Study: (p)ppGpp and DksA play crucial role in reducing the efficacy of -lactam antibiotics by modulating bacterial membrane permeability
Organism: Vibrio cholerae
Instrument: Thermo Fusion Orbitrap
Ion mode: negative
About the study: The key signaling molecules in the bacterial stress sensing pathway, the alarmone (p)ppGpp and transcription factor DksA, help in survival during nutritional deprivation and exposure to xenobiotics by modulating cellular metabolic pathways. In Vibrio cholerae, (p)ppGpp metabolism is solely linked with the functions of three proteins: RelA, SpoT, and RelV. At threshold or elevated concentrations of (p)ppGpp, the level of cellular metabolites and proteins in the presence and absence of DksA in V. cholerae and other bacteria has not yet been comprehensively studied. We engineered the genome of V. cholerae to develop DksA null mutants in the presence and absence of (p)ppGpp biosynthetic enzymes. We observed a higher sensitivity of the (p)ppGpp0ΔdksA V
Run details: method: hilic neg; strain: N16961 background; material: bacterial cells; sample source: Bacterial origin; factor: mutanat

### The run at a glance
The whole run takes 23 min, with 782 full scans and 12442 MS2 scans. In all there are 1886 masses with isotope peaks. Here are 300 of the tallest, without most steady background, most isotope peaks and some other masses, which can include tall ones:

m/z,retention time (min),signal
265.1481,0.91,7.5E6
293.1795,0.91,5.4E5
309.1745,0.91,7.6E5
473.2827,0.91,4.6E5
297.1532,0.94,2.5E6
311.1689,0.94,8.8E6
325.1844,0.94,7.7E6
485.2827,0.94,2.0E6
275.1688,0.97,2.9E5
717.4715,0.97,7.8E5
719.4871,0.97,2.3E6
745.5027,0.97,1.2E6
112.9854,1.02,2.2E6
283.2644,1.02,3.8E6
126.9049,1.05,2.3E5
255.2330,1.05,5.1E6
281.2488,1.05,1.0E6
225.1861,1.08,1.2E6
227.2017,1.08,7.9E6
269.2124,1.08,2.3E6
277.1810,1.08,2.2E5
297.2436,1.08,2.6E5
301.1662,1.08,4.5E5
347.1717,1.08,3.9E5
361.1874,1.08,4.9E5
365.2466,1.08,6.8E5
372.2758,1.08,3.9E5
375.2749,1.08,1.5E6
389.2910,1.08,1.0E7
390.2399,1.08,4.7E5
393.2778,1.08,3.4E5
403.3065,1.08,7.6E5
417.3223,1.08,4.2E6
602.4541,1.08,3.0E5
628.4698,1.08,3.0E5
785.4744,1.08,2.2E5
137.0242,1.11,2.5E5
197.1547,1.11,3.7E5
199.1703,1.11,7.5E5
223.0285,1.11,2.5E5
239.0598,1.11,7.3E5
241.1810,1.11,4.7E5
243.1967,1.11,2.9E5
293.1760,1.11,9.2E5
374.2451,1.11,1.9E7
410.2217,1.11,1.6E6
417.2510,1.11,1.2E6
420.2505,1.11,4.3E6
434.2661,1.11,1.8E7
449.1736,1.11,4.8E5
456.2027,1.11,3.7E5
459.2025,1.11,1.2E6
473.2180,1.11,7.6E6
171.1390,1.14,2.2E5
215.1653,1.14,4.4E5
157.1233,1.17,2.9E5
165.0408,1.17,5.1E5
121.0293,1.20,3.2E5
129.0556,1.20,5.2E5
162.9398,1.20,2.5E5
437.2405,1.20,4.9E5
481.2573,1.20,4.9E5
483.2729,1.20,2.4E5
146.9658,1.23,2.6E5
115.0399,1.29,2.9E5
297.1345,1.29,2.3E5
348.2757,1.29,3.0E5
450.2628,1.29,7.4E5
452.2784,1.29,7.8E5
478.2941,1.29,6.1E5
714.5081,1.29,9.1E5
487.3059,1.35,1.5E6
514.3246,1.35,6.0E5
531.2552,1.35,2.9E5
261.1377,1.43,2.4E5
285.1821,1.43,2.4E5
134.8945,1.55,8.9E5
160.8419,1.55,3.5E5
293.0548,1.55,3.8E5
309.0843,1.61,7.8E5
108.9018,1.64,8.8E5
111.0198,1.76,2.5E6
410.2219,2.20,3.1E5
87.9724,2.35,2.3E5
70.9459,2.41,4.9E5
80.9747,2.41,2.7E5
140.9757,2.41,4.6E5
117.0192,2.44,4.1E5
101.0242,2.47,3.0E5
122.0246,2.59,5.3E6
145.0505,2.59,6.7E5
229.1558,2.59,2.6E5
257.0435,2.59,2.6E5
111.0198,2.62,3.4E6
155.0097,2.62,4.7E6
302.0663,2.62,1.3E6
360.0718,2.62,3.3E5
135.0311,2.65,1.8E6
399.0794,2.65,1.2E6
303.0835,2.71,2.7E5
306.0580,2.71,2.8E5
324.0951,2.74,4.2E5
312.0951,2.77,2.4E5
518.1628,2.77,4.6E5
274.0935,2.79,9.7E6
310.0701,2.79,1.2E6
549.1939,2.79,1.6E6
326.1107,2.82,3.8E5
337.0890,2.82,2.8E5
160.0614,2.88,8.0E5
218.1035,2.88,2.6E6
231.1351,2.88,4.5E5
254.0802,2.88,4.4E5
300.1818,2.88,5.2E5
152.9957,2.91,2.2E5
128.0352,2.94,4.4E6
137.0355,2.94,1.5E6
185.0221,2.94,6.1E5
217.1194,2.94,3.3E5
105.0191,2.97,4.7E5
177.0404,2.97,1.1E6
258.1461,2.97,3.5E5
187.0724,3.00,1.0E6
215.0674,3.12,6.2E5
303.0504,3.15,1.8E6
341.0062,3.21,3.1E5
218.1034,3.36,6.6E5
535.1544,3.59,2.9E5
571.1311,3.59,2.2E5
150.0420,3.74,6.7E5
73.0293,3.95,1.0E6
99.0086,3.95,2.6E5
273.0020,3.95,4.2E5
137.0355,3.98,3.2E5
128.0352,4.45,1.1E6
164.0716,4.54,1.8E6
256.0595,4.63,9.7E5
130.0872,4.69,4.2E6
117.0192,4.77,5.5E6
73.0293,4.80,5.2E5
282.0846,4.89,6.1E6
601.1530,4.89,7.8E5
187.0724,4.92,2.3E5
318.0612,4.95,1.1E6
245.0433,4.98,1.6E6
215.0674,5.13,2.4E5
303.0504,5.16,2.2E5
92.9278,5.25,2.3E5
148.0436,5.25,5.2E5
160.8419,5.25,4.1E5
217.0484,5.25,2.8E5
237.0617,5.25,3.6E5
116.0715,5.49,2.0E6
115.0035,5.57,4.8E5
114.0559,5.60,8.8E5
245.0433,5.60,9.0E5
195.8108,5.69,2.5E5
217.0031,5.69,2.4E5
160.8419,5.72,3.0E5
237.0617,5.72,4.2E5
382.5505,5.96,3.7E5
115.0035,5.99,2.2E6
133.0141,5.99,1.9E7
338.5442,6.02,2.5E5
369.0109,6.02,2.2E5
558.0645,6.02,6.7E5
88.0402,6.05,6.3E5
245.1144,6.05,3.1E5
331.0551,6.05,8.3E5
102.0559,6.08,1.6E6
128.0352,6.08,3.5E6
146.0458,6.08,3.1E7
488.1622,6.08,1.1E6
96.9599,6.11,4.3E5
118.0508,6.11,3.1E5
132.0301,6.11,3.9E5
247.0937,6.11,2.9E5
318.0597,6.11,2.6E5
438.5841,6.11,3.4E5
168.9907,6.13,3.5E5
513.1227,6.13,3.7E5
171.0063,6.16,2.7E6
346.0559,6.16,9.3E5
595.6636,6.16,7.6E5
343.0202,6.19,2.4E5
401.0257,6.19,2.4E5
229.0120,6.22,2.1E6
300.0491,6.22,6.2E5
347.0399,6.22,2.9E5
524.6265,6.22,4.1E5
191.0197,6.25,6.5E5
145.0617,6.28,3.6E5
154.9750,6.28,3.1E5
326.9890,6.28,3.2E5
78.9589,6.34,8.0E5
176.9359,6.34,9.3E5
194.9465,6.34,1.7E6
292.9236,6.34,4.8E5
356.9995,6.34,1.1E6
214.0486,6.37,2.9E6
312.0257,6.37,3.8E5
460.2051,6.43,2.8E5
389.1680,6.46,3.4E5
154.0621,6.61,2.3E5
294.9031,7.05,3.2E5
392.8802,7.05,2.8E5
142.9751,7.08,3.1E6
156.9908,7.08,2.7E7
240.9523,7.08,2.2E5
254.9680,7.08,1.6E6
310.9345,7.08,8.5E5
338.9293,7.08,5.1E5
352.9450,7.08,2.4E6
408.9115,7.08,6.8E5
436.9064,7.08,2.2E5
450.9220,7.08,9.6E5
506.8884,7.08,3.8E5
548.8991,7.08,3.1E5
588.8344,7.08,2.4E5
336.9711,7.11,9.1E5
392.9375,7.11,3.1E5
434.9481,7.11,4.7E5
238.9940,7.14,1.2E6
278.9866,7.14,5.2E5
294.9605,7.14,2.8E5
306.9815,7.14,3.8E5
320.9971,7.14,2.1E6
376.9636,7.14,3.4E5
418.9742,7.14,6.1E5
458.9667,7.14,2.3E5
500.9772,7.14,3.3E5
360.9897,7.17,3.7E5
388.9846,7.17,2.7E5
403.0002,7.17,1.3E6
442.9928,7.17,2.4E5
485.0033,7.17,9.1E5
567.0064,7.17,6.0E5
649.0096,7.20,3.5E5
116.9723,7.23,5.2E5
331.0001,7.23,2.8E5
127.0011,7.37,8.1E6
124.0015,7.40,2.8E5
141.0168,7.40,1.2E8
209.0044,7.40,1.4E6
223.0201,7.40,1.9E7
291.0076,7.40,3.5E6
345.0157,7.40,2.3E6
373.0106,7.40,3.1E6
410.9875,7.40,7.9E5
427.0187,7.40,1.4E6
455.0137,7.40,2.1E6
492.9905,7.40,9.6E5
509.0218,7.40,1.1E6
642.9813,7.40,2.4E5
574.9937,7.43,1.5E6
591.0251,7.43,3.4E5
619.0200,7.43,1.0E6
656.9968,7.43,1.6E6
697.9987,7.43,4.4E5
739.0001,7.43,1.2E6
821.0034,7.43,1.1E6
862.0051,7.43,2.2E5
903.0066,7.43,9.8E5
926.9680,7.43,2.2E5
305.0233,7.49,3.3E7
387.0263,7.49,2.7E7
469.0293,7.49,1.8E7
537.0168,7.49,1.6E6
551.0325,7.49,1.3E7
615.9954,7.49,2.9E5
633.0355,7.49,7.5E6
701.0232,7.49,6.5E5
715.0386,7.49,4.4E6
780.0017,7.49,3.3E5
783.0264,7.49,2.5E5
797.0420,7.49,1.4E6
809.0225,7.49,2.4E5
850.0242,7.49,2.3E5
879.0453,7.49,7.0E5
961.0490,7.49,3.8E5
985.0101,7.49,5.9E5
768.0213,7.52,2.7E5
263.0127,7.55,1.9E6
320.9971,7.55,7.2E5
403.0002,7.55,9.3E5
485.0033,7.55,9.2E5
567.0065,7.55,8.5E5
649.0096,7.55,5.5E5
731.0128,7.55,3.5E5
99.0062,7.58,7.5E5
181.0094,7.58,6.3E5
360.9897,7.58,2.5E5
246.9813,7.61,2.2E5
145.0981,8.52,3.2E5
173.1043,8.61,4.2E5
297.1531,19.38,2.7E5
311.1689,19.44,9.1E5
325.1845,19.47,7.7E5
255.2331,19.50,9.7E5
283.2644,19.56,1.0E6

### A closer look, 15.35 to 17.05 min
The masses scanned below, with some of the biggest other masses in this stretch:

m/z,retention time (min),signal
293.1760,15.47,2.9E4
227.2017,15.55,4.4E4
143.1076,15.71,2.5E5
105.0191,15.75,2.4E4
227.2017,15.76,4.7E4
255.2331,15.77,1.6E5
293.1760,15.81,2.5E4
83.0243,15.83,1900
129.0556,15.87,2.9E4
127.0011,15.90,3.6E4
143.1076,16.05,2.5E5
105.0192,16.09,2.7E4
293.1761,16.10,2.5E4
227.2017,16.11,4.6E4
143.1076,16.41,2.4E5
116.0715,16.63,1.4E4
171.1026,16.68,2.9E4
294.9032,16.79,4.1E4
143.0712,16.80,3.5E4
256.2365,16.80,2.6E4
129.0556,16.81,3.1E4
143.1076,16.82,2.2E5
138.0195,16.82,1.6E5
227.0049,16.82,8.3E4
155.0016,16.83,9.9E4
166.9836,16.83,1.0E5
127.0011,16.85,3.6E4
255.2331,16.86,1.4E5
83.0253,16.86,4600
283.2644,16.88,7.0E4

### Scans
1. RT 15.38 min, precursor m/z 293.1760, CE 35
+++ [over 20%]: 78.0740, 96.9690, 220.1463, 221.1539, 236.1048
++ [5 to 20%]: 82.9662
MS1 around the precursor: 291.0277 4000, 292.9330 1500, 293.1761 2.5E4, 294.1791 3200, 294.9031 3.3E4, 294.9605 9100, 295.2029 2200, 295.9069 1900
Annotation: Ion formula C17H25O4-; adduct and structure open. Confidence 1.00.
Annotated peaks:
  220.1463 C14H20O2-•
  221.1539 C14H21O2- (C3H4O2 lost)
  236.1048 C13H16O4-•

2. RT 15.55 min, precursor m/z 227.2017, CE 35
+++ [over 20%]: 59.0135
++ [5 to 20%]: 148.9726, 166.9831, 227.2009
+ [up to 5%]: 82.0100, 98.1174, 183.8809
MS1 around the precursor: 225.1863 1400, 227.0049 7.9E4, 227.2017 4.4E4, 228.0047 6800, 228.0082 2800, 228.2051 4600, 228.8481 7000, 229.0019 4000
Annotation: Ion C14H27O2-, likely [M-H]- of C14H28O2; structure open. Confidence 0.94. Likely class: Fatty Acyls.
Chance of each structure for C14H28O2 [M-H]-:
  Dodecyl acetate, CCCCCCCCCCCCOC(C)=O 11%
  Myristic acid, CCCCCCCCCCCCCC(=O)O 10%
  other 79%
Annotated peaks:
  59.0135 C2H3O2-
  227.2009 C14H27O2- precursor

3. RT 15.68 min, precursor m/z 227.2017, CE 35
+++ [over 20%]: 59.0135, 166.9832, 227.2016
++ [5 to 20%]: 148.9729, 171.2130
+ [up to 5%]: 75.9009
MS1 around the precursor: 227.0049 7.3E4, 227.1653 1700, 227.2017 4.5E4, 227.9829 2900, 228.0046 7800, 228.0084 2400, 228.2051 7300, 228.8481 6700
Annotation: Ion C14H27O2-, likely [M-H]- of C14H28O2; structure open. Confidence 0.94. Likely class: Fatty Acyls.
Chance of each structure for C14H28O2 [M-H]-:
  Dodecyl acetate, CCCCCCCCCCCCOC(C)=O 11%
  Myristic acid, CCCCCCCCCCCCCC(=O)O 10%
  other 79%
Annotated peaks:
  59.0135 C2H3O2-
  227.2016 C14H27O2- precursor

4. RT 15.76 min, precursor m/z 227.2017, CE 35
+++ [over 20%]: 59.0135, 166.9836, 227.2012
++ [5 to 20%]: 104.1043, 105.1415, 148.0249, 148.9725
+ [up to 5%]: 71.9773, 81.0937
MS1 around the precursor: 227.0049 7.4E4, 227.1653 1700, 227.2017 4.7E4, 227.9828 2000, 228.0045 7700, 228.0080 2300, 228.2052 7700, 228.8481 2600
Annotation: Ion C14H27O2-, likely [M-H]- of C14H28O2; structure open. Confidence 0.93. Likely class: Fatty Acyls.
Chance of each structure for C14H28O2 [M-H]-:
  Dodecyl acetate, CCCCCCCCCCCCOC(C)=O 11%
  Myristic acid, CCCCCCCCCCCCCC(=O)O 10%
  other 79%
Annotated peaks:
  59.0135 C2H3O2-
  227.2012 C14H27O2- precursor

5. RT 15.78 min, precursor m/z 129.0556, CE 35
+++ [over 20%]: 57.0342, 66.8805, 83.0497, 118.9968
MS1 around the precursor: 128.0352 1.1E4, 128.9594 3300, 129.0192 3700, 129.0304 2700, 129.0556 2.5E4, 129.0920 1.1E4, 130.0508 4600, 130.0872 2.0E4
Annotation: Ion formula C6H9O3-; adduct and structure open. Confidence 0.97.
Annotated peaks:
  57.0342 C3H5O- (C3H4O2 lost)
  83.0497 C5H7O- (CH2O2 lost)

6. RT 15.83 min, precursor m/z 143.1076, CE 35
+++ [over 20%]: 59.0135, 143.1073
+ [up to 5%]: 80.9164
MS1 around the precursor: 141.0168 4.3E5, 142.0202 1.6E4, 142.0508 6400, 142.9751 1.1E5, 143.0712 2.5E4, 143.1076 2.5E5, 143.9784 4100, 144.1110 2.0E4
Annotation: Ion C8H15O2-, likely [M-H]- of C8H16O2; structure open. Confidence 0.95.
Chance of each structure for C8H16O2 [M-H]-:
  Hexyl acetate, CCCCCCOC(C)=O 25%
  other 75%
Annotated peaks:
  59.0135 C2H3O2- (C6H12 lost)
  143.1073 C8H15O2- precursor

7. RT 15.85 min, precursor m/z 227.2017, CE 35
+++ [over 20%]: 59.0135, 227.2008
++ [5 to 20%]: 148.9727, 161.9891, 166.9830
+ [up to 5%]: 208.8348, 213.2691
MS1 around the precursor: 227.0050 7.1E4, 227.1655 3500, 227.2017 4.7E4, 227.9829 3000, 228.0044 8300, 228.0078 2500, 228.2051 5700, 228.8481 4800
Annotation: Ion C14H27O2-, likely [M-H]- of C14H28O2; structure open. Confidence 0.94. Likely class: Fatty Acyls.
Chance of each structure for C14H28O2 [M-H]-:
  Dodecyl acetate, CCCCCCCCCCCCOC(C)=O 11%
  Myristic acid, CCCCCCCCCCCCCC(=O)O 10%
  other 79%
Annotated peaks:
  59.0135 C2H3O2-
  227.2008 C14H27O2- precursor

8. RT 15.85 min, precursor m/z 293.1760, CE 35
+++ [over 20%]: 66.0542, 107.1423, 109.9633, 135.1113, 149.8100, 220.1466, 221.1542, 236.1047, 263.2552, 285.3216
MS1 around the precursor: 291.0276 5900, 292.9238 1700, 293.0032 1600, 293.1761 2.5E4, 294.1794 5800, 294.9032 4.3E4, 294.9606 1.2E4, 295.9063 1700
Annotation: Ion formula C17H25O4-; adduct and structure open. Confidence 0.98.
Annotated peaks:
  220.1466 C14H20O2-•
  221.1542 C14H21O2- (C3H4O2 lost)
  236.1047 C13H16O4-•

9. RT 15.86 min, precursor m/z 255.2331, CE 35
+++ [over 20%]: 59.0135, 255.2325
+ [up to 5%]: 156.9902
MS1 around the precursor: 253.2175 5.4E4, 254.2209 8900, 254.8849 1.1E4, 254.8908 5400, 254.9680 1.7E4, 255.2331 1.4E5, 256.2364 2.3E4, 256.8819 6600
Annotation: Ion formula C16H31O2-; adduct and structure open. Confidence 1.00.
Chance of each structure for C16H32O2 [M-H]-:
  Tetradecyl acetate, CCCCCCCCCCCCCCOC(C)=O 14%
  tetradecan-2-yl acetate, CCCCCCCCCCCCC(C)OC(C)=O 3%
  tetradecan-5-yl acetate, CCCCCCCCCC(CCCC)OC(C)=O 3%
  other 80%
Annotated peaks:
  59.0135 C2H3O2-
  255.2325 C16H31O2- precursor

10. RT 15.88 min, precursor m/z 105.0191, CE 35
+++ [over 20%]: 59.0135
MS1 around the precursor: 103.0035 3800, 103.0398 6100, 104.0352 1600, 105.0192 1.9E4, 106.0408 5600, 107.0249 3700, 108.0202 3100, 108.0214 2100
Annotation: Ion formula C3H5O4-; adduct and structure open. Confidence 0.97.
Annotated peaks:
  59.0135 C2H3O2- (CH2O2 lost)

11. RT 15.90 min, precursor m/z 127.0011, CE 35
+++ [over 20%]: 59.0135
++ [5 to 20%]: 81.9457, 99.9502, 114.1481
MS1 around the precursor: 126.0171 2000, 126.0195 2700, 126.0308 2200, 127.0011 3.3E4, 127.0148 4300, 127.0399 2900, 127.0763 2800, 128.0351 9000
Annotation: Ion formula C3H4NaO4-; adduct and structure open. This ion alone may not settle the call. Confidence 0.91.
Annotated peaks:
  59.0135 C2H3O2- (CHNaO2 lost)

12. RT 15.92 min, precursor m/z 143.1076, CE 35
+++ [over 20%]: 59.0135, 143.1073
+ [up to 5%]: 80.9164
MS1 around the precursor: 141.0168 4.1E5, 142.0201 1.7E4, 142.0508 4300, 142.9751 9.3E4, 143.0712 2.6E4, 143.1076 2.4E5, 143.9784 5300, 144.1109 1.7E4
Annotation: Ion C8H15O2-, likely [M-H]- of C8H16O2; structure open. Confidence 0.95.
Chance of each structure for C8H16O2 [M-H]-:
  Hexyl acetate, CCCCCCOC(C)=O 25%
  other 75%
Annotated peaks:
  59.0135 C2H3O2- (C6H12 lost)
  143.1073 C8H15O2- precursor

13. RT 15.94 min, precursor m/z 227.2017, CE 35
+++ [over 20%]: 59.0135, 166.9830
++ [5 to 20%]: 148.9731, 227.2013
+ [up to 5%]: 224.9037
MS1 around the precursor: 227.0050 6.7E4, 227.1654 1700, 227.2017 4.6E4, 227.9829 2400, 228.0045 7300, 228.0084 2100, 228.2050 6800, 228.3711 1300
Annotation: Ion C14H27O2-, likely [M-H]- of C14H28O2; structure open. Confidence 0.94. Likely class: Fatty Acyls.
Chance of each structure for C14H28O2 [M-H]-:
  Dodecyl acetate, CCCCCCCCCCCCOC(C)=O 11%
  Myristic acid, CCCCCCCCCCCCCC(=O)O 10%
  other 79%
Annotated peaks:
  59.0135 C2H3O2-
  227.2013 C14H27O2- precursor

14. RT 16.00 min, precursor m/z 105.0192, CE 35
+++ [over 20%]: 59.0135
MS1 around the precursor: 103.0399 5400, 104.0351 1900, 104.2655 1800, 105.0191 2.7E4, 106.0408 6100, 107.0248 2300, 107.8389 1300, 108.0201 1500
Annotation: Ion formula C3H5O4-; adduct and structure open. Confidence 1.00.
Annotated peaks:
  59.0135 C2H3O2- (CH2O2 lost)

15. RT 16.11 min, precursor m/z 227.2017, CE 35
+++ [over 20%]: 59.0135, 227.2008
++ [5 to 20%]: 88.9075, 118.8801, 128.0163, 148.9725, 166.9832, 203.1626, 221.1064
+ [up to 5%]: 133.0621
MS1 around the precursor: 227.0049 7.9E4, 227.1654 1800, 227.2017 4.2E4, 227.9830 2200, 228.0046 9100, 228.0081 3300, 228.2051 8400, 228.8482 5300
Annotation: Ion C14H27O2-, likely [M-H]- of C14H28O2; structure open. Confidence 0.92. Likely class: Fatty Acyls.
Chance of each structure for C14H28O2 [M-H]-:
  Dodecyl acetate, CCCCCCCCCCCCOC(C)=O 11%
  Myristic acid, CCCCCCCCCCCCCC(=O)O 10%
  other 79%
Annotated peaks:
  59.0135 C2H3O2-
  227.2008 C14H27O2- precursor

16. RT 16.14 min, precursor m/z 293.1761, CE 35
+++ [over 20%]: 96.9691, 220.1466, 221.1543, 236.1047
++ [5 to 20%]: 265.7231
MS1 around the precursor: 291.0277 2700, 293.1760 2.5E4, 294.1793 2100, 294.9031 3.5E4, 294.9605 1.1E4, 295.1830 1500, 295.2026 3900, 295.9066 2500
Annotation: Ion formula C17H25O4-; adduct and structure open. Confidence 1.00.
Annotated peaks:
  220.1466 C14H20O2-•
  221.1543 C14H21O2- (C3H4O2 lost)
  236.1047 C13H16O4-•

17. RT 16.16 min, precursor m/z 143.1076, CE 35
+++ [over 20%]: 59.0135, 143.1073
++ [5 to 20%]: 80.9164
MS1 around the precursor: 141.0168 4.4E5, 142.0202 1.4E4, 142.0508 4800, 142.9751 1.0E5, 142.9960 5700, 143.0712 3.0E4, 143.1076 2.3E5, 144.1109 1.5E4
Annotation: Ion C8H15O2-, likely [M-H]- of C8H16O2; structure open. Confidence 0.95.
Chance of each structure for C8H16O2 [M-H]-:
  Hexyl acetate, CCCCCCOC(C)=O 25%
  other 75%
Annotated peaks:
  59.0135 C2H3O2- (C6H12 lost)
  143.1073 C8H15O2- precursor

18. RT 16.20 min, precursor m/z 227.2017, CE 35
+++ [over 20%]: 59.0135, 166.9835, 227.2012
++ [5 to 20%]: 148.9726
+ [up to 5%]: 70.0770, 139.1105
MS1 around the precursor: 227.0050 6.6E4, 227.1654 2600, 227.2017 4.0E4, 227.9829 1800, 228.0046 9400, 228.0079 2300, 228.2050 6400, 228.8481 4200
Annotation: Ion C14H27O2-, likely [M-H]- of C14H28O2; structure open. Confidence 0.93. Likely class: Fatty Acyls.
Chance of each structure for C14H28O2 [M-H]-:
  Dodecyl acetate, CCCCCCCCCCCCOC(C)=O 11%
  Myristic acid, CCCCCCCCCCCCCC(=O)O 10%
  other 79%
Annotated peaks:
  59.0135 C2H3O2-
  227.2012 C14H27O2- precursor

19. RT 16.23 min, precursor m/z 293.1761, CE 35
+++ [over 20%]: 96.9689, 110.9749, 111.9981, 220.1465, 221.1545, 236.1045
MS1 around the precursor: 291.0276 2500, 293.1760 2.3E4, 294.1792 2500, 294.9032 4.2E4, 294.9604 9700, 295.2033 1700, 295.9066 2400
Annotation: Ion formula C17H25O4-; adduct and structure open. Confidence 1.00.
Annotated peaks:
  220.1465 C14H20O2-•
  221.1545 C14H21O2- (C3H4O2 lost)
  236.1045 C13H16O4-•

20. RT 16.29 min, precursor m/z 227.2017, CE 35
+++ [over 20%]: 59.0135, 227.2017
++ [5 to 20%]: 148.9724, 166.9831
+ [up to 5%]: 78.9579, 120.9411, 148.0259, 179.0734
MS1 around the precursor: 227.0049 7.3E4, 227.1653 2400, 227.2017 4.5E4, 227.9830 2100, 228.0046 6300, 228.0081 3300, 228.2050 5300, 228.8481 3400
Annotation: Ion C14H27O2-, likely [M-H]- of C14H28O2; structure open. Confidence 0.94. Likely class: Fatty Acyls.
Chance of each structure for C14H28O2 [M-H]-:
  Dodecyl acetate, CCCCCCCCCCCCOC(C)=O 11%
  Myristic acid, CCCCCCCCCCCCCC(=O)O 10%
  other 79%
Annotated peaks:
  59.0135 C2H3O2-
  227.2017 C14H27O2- precursor

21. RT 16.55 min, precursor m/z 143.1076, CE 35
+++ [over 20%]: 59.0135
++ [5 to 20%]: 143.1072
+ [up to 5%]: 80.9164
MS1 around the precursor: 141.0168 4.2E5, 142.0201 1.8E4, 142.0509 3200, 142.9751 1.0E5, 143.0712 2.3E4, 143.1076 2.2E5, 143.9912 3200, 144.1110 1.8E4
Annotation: Ion C8H15O2-, likely [M-H]- of C8H16O2; structure open. Confidence 0.95.
Chance of each structure for C8H16O2 [M-H]-:
  Hexyl acetate, CCCCCCOC(C)=O 25%
  other 75%
Annotated peaks:
  59.0135 C2H3O2- (C6H12 lost)
  143.1072 C8H15O2- precursor

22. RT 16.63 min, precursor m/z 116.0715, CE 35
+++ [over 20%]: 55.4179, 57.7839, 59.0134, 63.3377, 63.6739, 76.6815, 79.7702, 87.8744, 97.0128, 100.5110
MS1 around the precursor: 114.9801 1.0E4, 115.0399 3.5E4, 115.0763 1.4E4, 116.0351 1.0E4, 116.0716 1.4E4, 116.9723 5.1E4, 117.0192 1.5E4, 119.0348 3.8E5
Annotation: Ion C5H10NO2-, likely [M-H]- of C5H11NO2; structure open. Some main peaks are unassigned, so the spectrum may be mixed.

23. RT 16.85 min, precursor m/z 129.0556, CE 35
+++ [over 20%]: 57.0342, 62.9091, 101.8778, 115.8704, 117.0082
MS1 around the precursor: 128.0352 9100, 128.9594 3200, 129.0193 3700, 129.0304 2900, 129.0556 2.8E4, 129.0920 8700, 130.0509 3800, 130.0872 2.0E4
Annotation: Ion formula C6H9O3-; adduct and structure open. Some main peaks are unassigned, so the spectrum may be mixed.

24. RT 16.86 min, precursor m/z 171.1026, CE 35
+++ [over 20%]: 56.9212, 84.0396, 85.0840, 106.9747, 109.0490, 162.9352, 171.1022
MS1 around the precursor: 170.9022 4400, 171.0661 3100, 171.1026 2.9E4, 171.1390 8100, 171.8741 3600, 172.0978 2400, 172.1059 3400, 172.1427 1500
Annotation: Ion formula C9H15O3-; adduct and structure open. This scan alone may not settle the call. Some main peaks are unassigned, so the spectrum may be mixed.

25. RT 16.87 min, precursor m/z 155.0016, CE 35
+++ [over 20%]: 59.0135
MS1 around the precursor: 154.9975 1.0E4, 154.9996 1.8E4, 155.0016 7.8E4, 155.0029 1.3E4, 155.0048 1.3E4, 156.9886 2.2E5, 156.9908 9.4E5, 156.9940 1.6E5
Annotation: Best ion formula, uncertain: C3H7O5S-. The call may need more than this one scan. Confidence 0.76. The spectrum may be mixed.
Chance of each structure for C3H8O5S [M-H]-:
  LLQ, O=S(=O)(O)CC(O)CO 45%
  2,2-dihydroxypropane-1-sulfonic acid, CC(O)(O)CS(=O)(=O)O 3%
  other 52%
Annotated peaks:
  59.0135 C2H3O2- (CH4O3S lost)

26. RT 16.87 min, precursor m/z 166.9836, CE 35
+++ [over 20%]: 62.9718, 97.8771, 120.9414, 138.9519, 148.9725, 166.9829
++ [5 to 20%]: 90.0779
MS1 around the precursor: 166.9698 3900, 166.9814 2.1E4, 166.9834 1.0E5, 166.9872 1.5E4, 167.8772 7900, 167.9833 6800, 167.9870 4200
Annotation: Likely inorganic or metal-containing ion. This scan alone may not settle the call. Confidence 0.78. The spectrum may be mixed.

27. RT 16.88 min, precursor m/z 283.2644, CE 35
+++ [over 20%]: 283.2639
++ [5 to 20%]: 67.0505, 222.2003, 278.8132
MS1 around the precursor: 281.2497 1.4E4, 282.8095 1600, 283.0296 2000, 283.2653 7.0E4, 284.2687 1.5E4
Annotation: Best ion formula, uncertain: C18H35O2-.

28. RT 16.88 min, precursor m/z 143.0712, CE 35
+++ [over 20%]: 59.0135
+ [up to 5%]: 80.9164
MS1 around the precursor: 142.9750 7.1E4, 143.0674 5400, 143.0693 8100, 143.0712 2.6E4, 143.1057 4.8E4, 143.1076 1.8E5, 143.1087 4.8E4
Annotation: Ion C7H11O3-, likely [M-H]- of C7H12O3; structure open. Confidence 0.70. The spectrum may be mixed.
Annotated peaks:
  59.0135 C2H3O2- (C5H8O lost)

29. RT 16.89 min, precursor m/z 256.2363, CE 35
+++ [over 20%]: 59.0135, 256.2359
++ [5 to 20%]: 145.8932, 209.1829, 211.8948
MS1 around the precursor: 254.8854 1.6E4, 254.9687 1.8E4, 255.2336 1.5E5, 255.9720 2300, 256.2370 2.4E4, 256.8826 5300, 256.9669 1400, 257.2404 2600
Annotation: Ion formula C16H31O2-; adduct and structure open. What was isolated is the M+1 isotope of that ion. Confidence 0.98.

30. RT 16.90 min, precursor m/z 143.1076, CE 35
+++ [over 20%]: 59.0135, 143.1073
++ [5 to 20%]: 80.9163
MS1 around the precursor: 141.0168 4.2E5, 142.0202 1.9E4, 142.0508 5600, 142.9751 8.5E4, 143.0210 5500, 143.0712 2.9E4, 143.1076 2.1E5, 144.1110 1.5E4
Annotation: Ion C8H15O2-, likely [M-H]- of C8H16O2; structure open. Confidence 0.73.
Chance of each structure for C8H16O2 [M-H]-:
  Hexyl acetate, CCCCCCOC(C)=O 25%
  other 75%
Annotated peaks:
  59.0135 C2H3O2- (C6H12 lost)
  143.1073 C8H15O2- precursor

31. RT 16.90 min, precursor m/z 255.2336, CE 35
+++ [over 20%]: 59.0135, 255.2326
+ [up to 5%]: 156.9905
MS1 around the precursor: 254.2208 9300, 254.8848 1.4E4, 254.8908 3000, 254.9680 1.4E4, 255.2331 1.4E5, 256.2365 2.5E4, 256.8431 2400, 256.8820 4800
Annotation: Ion C16H31O2-, likely [M-H]- of C16H32O2; structure open. This scan alone may not settle the call. Confidence 0.70.
Chance of each structure for C16H32O2 [M-H]-:
  Tetradecyl acetate, CCCCCCCCCCCCCCOC(C)=O 22%
  other 78%
Annotated peaks:
  59.0135 C2H3O2-
  255.2326 C16H31O2- precursor

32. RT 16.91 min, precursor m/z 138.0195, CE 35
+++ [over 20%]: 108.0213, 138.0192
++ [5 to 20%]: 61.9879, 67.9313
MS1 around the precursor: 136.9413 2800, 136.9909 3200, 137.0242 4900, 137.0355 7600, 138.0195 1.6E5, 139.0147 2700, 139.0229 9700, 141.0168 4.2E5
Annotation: Best ion formula, uncertain: C6H4NO3-.

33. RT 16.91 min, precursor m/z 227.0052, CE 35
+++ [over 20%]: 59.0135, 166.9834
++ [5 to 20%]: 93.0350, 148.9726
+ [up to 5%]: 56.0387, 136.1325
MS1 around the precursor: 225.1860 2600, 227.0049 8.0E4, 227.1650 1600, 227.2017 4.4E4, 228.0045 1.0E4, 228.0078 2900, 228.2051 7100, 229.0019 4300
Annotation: Candidate ion formulas, none certain: C6H11O5S2- 0.31. Losses from the precursor: C2H4O2 to 166.9834.

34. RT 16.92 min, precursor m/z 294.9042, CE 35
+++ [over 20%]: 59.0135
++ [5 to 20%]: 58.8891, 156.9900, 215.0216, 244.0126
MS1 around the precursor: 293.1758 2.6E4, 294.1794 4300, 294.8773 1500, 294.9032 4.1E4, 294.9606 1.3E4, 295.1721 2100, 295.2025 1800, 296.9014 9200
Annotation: Reads as salt cluster ion (C4H6O8ClK2-). This scan alone may not settle the call. Confidence 0.94.

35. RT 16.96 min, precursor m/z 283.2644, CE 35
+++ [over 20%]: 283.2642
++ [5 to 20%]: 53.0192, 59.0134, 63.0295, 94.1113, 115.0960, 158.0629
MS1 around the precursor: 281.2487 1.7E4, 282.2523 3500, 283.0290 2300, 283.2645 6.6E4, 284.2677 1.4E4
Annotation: Best ion formula, uncertain: C18H35O2-.

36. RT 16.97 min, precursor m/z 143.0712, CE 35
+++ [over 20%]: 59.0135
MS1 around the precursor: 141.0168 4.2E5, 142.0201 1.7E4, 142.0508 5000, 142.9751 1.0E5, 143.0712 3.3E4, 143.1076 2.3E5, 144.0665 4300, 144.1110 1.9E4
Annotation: Ion C7H11O3-, likely [M-H]- of C7H12O3; structure open. Confidence 0.85. The spectrum may be mixed.
Annotated peaks:
  59.0135 C2H3O2- (C5H8O lost)

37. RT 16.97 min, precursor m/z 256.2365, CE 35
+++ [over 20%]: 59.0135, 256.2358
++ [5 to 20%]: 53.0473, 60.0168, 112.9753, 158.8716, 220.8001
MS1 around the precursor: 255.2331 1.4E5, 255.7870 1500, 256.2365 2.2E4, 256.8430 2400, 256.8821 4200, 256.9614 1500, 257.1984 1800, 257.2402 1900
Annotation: Ion formula C16H31O2-; adduct and structure open. What was isolated is the M+1 isotope of that ion. Confidence 0.98.

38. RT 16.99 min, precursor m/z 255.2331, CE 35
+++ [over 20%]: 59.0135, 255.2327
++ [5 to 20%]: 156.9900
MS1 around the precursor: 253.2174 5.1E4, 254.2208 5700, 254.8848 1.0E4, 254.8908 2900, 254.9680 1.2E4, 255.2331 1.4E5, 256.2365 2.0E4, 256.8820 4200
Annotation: Ion C16H31O2-, likely [M-H]- of C16H32O2; structure open. Confidence 0.71.
Chance of each structure for C16H32O2 [M-H]-:
  Tetradecyl acetate, CCCCCCCCCCCCCCOC(C)=O 14%
  tetradecan-2-yl acetate, CCCCCCCCCCCCC(C)OC(C)=O 3%
  tetradecan-5-yl acetate, CCCCCCCCCC(CCCC)OC(C)=O 3%
  other 80%
Annotated peaks:
  59.0135 C2H3O2-
  255.2327 C16H31O2- precursor

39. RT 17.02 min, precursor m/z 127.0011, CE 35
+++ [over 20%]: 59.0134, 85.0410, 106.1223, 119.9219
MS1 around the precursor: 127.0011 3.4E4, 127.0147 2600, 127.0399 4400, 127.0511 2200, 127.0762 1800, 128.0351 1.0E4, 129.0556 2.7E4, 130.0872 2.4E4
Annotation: Ion C3H4NaO4-, likely [M+Na-2H]- of C3H6O4; structure open. This ion alone may not settle the call. Confidence 0.80.
Annotated peaks:
  59.0134 C2H3O2- (CHNaO2 lost)

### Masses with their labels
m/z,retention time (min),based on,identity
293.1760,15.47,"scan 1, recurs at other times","C17H25O4- (perhaps background, or a peak's tail)"
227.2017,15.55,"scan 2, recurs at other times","probably C14H28O2 [M-H]- (perhaps background, or a peak's tail)"
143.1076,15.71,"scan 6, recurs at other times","probably C8H16O2 [M-H]- (perhaps background, or a peak's tail)"
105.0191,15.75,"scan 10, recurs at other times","C3H5O4- (perhaps background, or a peak's tail)"
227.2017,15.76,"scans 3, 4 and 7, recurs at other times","probably C14H28O2 [M-H]- (perhaps background, or a peak's tail)"
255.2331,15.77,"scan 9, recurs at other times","C16H31O2- (perhaps background, or a peak's tail)"
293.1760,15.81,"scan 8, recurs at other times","C17H25O4- (perhaps background, or a peak's tail)"
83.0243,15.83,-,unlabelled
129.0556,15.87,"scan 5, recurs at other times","C6H9O3- (perhaps background, or a peak's tail)"
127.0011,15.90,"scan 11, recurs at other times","probably C3H4NaO4- (perhaps background, or a peak's tail)"
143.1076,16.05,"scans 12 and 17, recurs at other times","probably C8H16O2 [M-H]- (perhaps background, or a peak's tail)"
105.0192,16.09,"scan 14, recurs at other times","C3H5O4- (perhaps background, or a peak's tail)"
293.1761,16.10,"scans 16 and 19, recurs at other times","C17H25O4- (perhaps background, or a peak's tail)"
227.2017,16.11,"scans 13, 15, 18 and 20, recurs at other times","probably C14H28O2 [M-H]- (perhaps background, or a peak's tail)"
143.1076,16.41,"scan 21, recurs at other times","probably C8H16O2 [M-H]- (perhaps background, or a peak's tail)"
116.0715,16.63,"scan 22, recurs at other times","probably C5H11NO2 [M-H]- (the spectrum may be mixed) (perhaps background, or a peak's tail)"
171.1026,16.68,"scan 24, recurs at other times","probably C9H15O3- (the spectrum may be mixed) (perhaps background, or a peak's tail)"
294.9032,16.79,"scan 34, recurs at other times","probably a salt cluster ion (perhaps background, or a peak's tail)"
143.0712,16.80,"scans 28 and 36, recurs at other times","probably C7H12O3 [M-H]- (the spectrum may be mixed) (perhaps background, or a peak's tail)"
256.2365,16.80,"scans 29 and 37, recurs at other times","perhaps an isotope peak of C16H31O2- (perhaps background, or a peak's tail)"
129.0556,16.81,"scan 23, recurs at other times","probably C6H9O3- (the spectrum may be mixed) (perhaps background, or a peak's tail)"
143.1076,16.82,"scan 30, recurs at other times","probably C8H16O2 [M-H]- (perhaps background, or a peak's tail)"
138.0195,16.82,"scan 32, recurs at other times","tentatively C6H4NO3- (perhaps background, or a peak's tail)"
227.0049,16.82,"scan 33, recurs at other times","unlabelled (perhaps background, or a peak's tail)"
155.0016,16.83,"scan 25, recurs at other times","tentatively C3H7O5S- (the spectrum may be mixed) (perhaps background, or a peak's tail)"
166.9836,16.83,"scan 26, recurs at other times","probably an inorganic or metal-containing ion (perhaps background, or a peak's tail)"
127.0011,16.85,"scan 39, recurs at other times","probably C3H6O4 [M+Na-2H]- (perhaps background, or a peak's tail)"
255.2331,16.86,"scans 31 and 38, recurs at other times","probably C16H32O2 [M-H]- (perhaps background, or a peak's tail)"
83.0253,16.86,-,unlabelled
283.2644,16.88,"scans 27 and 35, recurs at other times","tentatively C18H35O2- (perhaps background, or a peak's tail)"